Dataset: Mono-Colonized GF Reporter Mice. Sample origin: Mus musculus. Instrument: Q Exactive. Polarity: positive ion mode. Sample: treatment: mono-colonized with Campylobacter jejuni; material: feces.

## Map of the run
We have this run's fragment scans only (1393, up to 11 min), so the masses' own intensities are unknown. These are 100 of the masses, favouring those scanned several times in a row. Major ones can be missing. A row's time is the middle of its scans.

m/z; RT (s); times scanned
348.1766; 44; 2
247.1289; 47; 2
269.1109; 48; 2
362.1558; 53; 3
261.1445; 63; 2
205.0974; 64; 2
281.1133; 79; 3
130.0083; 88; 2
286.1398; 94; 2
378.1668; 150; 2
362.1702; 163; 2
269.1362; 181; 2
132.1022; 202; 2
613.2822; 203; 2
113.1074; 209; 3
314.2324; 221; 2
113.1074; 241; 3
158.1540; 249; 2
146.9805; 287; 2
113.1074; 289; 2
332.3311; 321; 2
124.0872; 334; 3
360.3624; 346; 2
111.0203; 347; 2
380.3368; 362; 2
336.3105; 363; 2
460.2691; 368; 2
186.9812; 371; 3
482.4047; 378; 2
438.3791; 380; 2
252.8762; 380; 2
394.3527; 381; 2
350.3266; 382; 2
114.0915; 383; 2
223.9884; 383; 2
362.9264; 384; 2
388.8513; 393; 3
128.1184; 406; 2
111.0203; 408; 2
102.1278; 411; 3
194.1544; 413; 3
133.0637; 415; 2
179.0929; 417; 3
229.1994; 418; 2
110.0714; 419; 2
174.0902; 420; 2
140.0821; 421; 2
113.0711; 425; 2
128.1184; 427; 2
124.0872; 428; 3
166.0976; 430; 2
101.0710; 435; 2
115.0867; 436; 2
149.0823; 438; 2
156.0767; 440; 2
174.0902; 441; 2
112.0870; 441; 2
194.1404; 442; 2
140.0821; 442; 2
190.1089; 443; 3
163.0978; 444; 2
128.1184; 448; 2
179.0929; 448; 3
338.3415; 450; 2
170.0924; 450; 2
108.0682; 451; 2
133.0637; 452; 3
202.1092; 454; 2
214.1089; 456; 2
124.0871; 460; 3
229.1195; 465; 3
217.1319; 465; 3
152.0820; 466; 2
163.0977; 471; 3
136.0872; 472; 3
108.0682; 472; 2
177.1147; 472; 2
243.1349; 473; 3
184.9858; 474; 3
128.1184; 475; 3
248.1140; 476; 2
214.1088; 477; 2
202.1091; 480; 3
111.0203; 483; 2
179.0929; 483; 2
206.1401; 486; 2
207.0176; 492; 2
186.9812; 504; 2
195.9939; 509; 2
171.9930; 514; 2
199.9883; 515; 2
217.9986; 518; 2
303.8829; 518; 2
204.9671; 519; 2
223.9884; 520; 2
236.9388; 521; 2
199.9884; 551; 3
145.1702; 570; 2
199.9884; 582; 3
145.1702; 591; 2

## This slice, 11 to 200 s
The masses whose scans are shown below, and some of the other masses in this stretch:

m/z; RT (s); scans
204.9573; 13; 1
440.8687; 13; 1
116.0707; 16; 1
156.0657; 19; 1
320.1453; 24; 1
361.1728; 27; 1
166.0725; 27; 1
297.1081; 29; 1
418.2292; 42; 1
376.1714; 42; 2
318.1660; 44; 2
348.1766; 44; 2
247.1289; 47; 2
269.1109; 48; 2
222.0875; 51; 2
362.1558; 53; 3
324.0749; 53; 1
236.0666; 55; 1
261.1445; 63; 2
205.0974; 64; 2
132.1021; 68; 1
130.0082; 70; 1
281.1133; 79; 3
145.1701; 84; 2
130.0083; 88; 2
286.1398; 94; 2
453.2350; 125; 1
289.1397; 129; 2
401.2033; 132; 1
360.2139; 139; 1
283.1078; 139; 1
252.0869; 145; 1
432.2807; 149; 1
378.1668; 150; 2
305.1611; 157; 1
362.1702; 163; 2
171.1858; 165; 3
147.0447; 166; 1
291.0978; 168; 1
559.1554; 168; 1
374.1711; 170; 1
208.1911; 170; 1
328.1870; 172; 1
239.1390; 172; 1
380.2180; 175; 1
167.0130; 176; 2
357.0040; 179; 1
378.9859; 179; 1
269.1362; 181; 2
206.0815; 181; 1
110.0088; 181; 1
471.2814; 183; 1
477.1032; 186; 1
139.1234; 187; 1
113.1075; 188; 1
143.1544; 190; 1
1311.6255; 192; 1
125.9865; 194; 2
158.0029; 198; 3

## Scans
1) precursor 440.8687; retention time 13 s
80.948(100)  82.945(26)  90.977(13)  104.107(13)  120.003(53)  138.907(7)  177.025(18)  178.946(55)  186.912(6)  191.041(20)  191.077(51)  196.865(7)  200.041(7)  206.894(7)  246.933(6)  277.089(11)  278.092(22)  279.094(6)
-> Reads as inorganic or metal-containing ion. A better scan would help confirm this. (p = 0.77)

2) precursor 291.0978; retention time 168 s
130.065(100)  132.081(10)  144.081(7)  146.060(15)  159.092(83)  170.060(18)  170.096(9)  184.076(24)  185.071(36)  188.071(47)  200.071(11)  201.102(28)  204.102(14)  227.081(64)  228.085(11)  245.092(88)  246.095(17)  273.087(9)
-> [M+H]+ of C14H14N2O5; best candidate, uncertain: Malonyltryptophan, O=C(O)CC(=O)NC(Cc1c[nH]c2ccccc12)C(=O)O. (p = 0.66). Class: Carboxylic acids and derivatives.
Candidates for C14H14N2O5 [M+H]+, with the chance of each: Malonyltryptophan, O=C(O)CC(=O)NC(Cc1c[nH]c2ccccc12)C(=O)O 0.66; none of these 0.34
Peaks: 130.065 C9H8N+ (C5H7NO5 lost); 132.081 C9H10N+ (C5H5NO5 lost); 144.081 C10H10N+ (C4H5NO5 lost); 146.060 C9H8NO+ (C5H7NO4 lost); 159.092 C10H11N2+ (C4H4O5 lost); 170.060 C11H8NO+ (C3H7NO4 lost); 170.096 C12H12N+ (C2H3NO5 lost); 184.076 C12H10NO+ (C2H5NO4 lost); 185.071 C11H9N2O+ (C3H6O4 lost); 188.071 C11H10NO2+ (C3H5NO3 lost); 200.071 C12H10NO2+ (C2H5NO3 lost); 201.102 C12H13N2O+ (C2H2O4 lost); 204.102 C12H14NO2+ (C2HNO3 lost); 227.081 C13H11N2O2+ (CH2O2 + H2O lost); 245.092 C13H13N2O3+ (CH2O2 lost); 273.087 C14H13N2O4+ (H2O lost)

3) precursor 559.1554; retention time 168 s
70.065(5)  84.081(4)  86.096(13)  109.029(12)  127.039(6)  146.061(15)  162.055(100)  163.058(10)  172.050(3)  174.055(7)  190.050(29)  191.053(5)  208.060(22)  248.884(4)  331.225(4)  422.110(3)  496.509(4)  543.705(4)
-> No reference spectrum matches. Formula: undetermined. Fragments with one fitting formula: 127.039 C6H7O3+, 109.029 C6H5O2+, 86.096 C5H12N+, 70.065 C4H8N+.

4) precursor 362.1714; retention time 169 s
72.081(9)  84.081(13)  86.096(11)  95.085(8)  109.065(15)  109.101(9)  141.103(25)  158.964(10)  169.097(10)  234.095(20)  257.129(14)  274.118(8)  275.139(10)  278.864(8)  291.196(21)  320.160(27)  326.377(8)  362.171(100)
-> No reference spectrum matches. Formula: undetermined. Precursor loses C2H2O to 320.160. Fragments with one fitting formula: 141.103 C7H13N2O+, 109.101 C8H13+, 95.085 C7H11+, 86.096 C5H12N+, 84.081 C5H10N+, 72.081 C4H10N+. Commonly read as 86.096 (leucine or isoleucine immonium), 84.081 (lysine or pipecolate immonium), though other structures fit.

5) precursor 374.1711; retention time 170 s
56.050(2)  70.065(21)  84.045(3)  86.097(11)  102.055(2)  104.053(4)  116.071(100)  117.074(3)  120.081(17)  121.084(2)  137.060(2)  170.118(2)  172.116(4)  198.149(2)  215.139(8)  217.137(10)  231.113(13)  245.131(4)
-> [M+H]+ of C19H23N3O5; a weak lead is O=C1CCC(C(=O)NC(Cc2ccccc2)C(=O)N2CCCC2C(=O)O)N1 or something close to it. (p = 0.58).
Peaks: 70.065 C4H8N+; 86.097 C5H12N+; 116.071 C5H10NO2+; 120.081 C8H10N+; 215.139 C10H19N2O3+ (C9H5NO2 lost); 231.113 C13H15N2O2+ (C6H9NO3 lost)

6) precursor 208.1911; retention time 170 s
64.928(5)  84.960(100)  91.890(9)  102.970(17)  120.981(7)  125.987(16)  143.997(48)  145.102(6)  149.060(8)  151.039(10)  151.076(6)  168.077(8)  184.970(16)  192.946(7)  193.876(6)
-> Tentative composition C10H26NO3+. A better scan would help confirm this. Much of the strong signal is not assigned to this ion.

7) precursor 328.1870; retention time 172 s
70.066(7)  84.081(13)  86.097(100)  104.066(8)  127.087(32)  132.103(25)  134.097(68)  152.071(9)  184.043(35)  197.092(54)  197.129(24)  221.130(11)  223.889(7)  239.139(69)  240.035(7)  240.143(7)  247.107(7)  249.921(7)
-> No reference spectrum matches. Formula candidates: C15H26N3O5+, score 0.53. The first would be C15H25N3O5 as [M+H]+. Under C15H26N3O5+: assigned product ions: 247.107 C13H15N2O3+, 239.139 C12H19N2O3+, 221.130 C12H17N2O2+, 197.129 C10H17N2O2+, 197.092 C9H13N2O3+, 152.071 C8H10NO2+, 134.097 C9H12N+, 132.103 C6H14NO2+, 127.087 C6H11N2O+, 86.097 C5H12N+, 84.081 C5H10N+, 70.066 C4H8N+.

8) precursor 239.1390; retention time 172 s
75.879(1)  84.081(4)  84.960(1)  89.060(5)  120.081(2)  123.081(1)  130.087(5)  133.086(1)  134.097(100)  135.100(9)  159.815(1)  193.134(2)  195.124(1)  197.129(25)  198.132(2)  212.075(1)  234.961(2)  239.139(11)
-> Tentative composition C12H19N2O3+. (p = 0.72). Class: Carboxylic acids and derivatives.
Candidates for C12H18N2O3 [M+H]+, with the chance of each: CC(=O)NC(CCCCn1cccc1)C(=O)O (in silico) 0.17; none of these 0.83
Peaks: 84.081 C5H10N+ (C7H9NO3 lost); 130.087 C6H12NO2+ (C6H7NO lost); 134.097 C9H12N+ (C3H7NO3 lost); 197.129 C10H17N2O2+ (C2H2O lost); 239.139 C12H19N2O3+ (precursor)

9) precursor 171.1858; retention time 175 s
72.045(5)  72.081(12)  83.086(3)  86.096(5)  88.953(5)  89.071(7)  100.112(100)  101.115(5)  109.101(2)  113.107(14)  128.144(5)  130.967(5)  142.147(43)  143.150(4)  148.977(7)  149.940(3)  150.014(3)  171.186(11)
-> Ion C10H23N2+, likely [M+H]+ of C10H22N2; structure open. (p = 0.89).
Candidates for C10H22N2 [M+H]+, with the chance of each: N,N,N',N'-tetraethylethene-1,2-diamine, CCN(C=CN(CC)CC)CC 0.17; none of these 0.83
Peaks: 72.081 C4H10N+ (C6H13N lost); 86.096 C5H12N+ (C5H11N lost); 100.112 C6H14N+ (C4H9N lost); 113.107 C6H13N2+ (C4H10 lost); 128.144 C8H18N+ (C2H5N lost); 171.186 C10H23N2+ (precursor)

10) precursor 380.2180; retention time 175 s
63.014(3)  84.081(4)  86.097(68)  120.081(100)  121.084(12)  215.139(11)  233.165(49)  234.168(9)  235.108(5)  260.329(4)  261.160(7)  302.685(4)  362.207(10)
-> Ion C19H30N3O5+, likely [M+H]+ of C19H29N3O5; structure open. (p = 0.97). Class: Polypeptides.
Candidates for C19H29N3O5 [M+H]+, with the chance of each: Ile-Phe-Thr, CCC(C)C(N)C(=O)NC(Cc1ccccc1)C(=O)NC(C(=O)O)C(C)O 0.22; Leu-Phe-Thr, CC(C)CC(N)C(=O)NC(Cc1ccccc1)C(=O)NC(C(=O)O)C(C)O 0.19; none of these 0.59
Peaks: 84.081 C5H10N+; 86.097 C5H12N+; 120.081 C8H10N+; 215.139 C10H19N2O3+ (C9H11NO2 lost); 233.165 C14H21N2O+ (C5H9NO4 lost); 235.108 C12H15N2O3+ (C7H15NO2 lost); 261.160 C15H21N2O2+ (C4H9NO3 lost); 362.207 C19H28N3O4+ (H2O lost)

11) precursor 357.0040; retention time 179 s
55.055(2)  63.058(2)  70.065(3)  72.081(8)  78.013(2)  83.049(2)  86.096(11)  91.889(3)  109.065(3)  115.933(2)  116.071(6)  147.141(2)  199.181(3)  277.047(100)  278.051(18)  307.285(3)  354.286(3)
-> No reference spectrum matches. Formula: undetermined. Precursor loses SO3 to 277.047. Fragments with one fitting formula: 116.071 C5H10NO2+, 86.096 C5H12N+, 72.081 C4H10N+.

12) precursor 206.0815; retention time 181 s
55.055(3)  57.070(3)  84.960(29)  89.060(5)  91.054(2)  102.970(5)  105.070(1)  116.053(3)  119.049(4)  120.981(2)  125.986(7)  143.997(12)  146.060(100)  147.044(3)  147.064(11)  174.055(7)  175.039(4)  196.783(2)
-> Reads as calcium adduct ion (CaC5H16N3O3+). (p = 0.82)

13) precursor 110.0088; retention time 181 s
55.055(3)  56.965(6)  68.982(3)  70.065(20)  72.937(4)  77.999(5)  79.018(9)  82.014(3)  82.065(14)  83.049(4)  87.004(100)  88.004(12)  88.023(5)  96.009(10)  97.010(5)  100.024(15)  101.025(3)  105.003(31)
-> Reads as magnesium adduct ion (MgC3H4NO2+). (p = 0.94)

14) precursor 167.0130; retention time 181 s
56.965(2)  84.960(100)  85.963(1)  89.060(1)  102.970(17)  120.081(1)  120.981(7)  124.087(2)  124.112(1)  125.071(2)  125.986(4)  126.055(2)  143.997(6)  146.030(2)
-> Reads as inorganic or metal-containing ion. (p = 0.80)

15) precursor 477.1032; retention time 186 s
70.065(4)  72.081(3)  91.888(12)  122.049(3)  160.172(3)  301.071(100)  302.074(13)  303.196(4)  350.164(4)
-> Tentative composition C22H21O12+. A better scan would help confirm this. (p = 0.73).
Peaks: 301.071 C16H13O6+ (C6H8O6 lost)

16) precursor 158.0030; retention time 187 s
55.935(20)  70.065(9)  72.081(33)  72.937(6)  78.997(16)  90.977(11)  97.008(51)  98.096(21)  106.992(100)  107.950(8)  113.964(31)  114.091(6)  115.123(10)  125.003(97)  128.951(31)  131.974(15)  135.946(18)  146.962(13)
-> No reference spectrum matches. Formula: undetermined.

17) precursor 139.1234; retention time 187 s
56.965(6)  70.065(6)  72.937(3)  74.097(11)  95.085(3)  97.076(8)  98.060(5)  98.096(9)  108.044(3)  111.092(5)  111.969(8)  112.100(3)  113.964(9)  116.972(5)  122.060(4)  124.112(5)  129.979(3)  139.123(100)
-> Tentative composition C8H15N2+. This spectrum alone may not be enough to confirm it.

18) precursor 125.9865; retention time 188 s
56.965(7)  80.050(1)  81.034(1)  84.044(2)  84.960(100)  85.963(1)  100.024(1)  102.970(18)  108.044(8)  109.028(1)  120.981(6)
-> Reads as calcium adduct ion (CaC3H4NO2+). (p = 0.65)

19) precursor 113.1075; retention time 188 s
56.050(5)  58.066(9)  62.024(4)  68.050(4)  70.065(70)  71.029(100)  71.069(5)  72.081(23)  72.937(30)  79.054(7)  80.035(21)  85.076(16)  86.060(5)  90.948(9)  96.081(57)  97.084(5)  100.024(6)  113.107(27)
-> Ion C6H13N2+, likely [M+H]+ of C6H12N2; structure open. (p = 0.90).
Peaks: 56.050 C3H6N+ (C3H7N lost); 58.066 C3H8N+ (C3H5N lost); 68.050 C4H6N+ (C2H7N lost); 70.065 C4H8N+ (C2H5N lost); 72.081 C4H10N+ (C2H3N lost); 85.076 C4H9N2+ (C2H4 lost); 96.081 C6H10N+ (NH3 lost); 113.107 C6H13N2+ (precursor)

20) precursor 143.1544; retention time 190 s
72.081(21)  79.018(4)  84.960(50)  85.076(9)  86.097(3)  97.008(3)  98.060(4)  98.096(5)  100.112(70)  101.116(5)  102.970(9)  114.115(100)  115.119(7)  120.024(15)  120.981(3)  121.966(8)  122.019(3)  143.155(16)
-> Ion C8H19N2+, likely [M+H]+ of C8H18N2; structure open. (p = 0.75).
Peaks: 72.081 C4H10N+ (C4H9N lost); 85.076 C4H9N2+ (C4H10 lost); 98.096 C6H12N+ (C2H7N lost); 100.112 C6H14N+ (C2H5N lost); 143.155 C8H19N2+ (precursor)

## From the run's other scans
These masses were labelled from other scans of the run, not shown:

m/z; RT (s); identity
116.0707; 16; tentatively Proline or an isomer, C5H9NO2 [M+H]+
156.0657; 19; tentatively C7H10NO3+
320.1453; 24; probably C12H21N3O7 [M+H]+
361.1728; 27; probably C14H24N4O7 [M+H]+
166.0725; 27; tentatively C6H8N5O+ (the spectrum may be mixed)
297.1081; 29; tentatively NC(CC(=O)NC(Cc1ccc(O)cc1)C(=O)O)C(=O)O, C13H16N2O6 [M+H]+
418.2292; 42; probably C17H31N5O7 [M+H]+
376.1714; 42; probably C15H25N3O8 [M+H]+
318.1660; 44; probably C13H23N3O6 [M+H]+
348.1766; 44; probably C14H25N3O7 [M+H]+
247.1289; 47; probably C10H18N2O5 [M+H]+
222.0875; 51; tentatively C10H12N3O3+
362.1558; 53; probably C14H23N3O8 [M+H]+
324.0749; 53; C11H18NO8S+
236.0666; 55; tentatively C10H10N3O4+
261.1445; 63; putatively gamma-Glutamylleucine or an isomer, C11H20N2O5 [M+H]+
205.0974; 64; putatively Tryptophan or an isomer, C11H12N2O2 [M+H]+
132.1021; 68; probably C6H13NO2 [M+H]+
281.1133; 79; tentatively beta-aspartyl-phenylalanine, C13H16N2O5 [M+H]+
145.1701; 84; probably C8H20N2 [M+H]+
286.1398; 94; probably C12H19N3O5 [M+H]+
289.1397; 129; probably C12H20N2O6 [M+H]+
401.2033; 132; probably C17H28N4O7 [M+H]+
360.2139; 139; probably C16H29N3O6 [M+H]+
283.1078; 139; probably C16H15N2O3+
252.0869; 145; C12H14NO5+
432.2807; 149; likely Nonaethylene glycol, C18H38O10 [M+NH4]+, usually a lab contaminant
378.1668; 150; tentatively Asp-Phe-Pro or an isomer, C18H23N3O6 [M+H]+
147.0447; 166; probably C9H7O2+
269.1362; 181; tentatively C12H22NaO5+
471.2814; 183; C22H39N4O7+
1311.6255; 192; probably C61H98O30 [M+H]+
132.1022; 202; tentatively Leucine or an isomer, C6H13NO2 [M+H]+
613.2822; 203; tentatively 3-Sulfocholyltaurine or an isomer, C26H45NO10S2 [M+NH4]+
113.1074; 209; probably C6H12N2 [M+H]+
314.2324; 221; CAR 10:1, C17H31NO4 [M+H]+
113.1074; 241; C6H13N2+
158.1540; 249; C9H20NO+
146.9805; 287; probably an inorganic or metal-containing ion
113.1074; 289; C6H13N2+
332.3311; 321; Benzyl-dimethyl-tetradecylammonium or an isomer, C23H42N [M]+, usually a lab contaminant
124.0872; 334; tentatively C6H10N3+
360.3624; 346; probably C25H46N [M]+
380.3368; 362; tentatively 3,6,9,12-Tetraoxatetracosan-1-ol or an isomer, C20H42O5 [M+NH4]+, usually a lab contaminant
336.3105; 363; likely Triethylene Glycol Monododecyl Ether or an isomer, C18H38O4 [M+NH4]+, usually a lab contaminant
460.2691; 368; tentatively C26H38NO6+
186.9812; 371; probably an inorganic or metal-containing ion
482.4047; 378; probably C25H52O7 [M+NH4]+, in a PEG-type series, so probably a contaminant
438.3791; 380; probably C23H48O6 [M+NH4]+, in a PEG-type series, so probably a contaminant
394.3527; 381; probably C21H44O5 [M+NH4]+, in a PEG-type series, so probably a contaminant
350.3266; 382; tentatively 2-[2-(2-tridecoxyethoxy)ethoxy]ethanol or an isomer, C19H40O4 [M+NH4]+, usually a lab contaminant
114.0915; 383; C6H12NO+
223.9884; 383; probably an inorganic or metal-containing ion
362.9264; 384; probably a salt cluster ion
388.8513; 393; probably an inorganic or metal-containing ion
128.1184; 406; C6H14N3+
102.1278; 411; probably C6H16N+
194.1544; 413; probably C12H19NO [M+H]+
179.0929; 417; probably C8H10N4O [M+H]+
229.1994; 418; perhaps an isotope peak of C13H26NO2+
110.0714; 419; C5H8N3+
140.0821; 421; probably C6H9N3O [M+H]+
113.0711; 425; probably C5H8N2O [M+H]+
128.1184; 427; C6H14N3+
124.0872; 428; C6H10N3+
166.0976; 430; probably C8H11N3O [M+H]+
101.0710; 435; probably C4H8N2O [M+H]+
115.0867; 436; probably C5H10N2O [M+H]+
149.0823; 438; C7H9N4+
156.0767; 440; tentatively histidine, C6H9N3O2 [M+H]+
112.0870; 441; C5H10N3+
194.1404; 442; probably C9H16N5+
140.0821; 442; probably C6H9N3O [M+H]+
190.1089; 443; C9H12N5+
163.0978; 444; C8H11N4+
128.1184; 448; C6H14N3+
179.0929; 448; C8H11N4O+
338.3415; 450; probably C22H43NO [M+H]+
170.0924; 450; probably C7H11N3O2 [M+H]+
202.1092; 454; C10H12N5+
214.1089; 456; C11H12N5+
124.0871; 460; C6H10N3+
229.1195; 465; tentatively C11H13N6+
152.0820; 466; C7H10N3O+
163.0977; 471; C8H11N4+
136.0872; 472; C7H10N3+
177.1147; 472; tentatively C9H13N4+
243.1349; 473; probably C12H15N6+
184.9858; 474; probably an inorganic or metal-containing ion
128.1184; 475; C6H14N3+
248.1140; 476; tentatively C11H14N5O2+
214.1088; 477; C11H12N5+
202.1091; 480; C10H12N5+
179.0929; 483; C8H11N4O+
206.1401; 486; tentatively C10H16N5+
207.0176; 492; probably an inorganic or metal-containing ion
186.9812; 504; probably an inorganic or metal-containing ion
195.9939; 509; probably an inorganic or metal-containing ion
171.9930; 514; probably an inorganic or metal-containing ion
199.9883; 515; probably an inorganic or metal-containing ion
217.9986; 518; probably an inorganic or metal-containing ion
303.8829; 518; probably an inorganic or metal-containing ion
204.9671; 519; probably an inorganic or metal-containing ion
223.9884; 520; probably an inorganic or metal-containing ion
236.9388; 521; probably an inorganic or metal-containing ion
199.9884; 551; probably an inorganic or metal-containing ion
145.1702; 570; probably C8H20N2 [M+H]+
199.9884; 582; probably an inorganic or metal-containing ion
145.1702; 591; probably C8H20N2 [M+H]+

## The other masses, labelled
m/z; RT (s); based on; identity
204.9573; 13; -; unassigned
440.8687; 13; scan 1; probably an inorganic or metal-containing ion
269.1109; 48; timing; probably [M+Na]+ of the molecule that gives 247.1289 (C10H18N2O5)
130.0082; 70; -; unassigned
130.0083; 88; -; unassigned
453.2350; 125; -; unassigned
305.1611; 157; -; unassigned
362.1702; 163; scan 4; unassigned
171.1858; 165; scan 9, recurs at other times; probably C10H22N2 [M+H]+ (perhaps background, or a peak's tail)
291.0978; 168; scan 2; tentatively Malonyltryptophan, C14H14N2O5 [M+H]+
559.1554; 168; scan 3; unassigned
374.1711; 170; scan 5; tentatively O=C1CCC(C(=O)NC(Cc2ccccc2)C(=O)N2CCCC2C(=O)O)N1 or an isomer, C19H23N3O5 [M+H]+
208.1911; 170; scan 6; tentatively C10H26NO3+ (the spectrum may be mixed)
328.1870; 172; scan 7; unassigned
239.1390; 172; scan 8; tentatively C12H19N2O3+
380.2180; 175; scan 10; probably C19H29N3O5 [M+H]+
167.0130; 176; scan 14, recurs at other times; probably an inorganic or metal-containing ion (perhaps background, or a peak's tail)
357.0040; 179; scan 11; unassigned
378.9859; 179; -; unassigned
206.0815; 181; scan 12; probably a calcium adduct ion
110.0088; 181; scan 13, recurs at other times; probably a magnesium adduct ion (perhaps background, or a peak's tail)
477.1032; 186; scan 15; tentatively C22H21O12+
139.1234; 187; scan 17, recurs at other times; tentatively C8H15N2+ (perhaps background, or a peak's tail)
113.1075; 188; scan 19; probably C6H12N2 [M+H]+
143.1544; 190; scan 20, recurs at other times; probably C8H18N2 [M+H]+ (perhaps background, or a peak's tail)
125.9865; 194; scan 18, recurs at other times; probably a calcium adduct ion (perhaps background, or a peak's tail)
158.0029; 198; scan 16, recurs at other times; unassigned (perhaps background, or a peak's tail)
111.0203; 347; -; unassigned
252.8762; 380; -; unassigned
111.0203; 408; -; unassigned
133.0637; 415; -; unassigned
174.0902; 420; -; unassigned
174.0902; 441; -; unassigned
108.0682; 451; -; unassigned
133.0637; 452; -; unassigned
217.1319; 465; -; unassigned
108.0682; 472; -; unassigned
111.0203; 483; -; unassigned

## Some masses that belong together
- At 47 s, 2 masses probably come from one molecule, C10H18N2O5: 247.1289 [M+H]+ and 269.1109 [M+Na]+.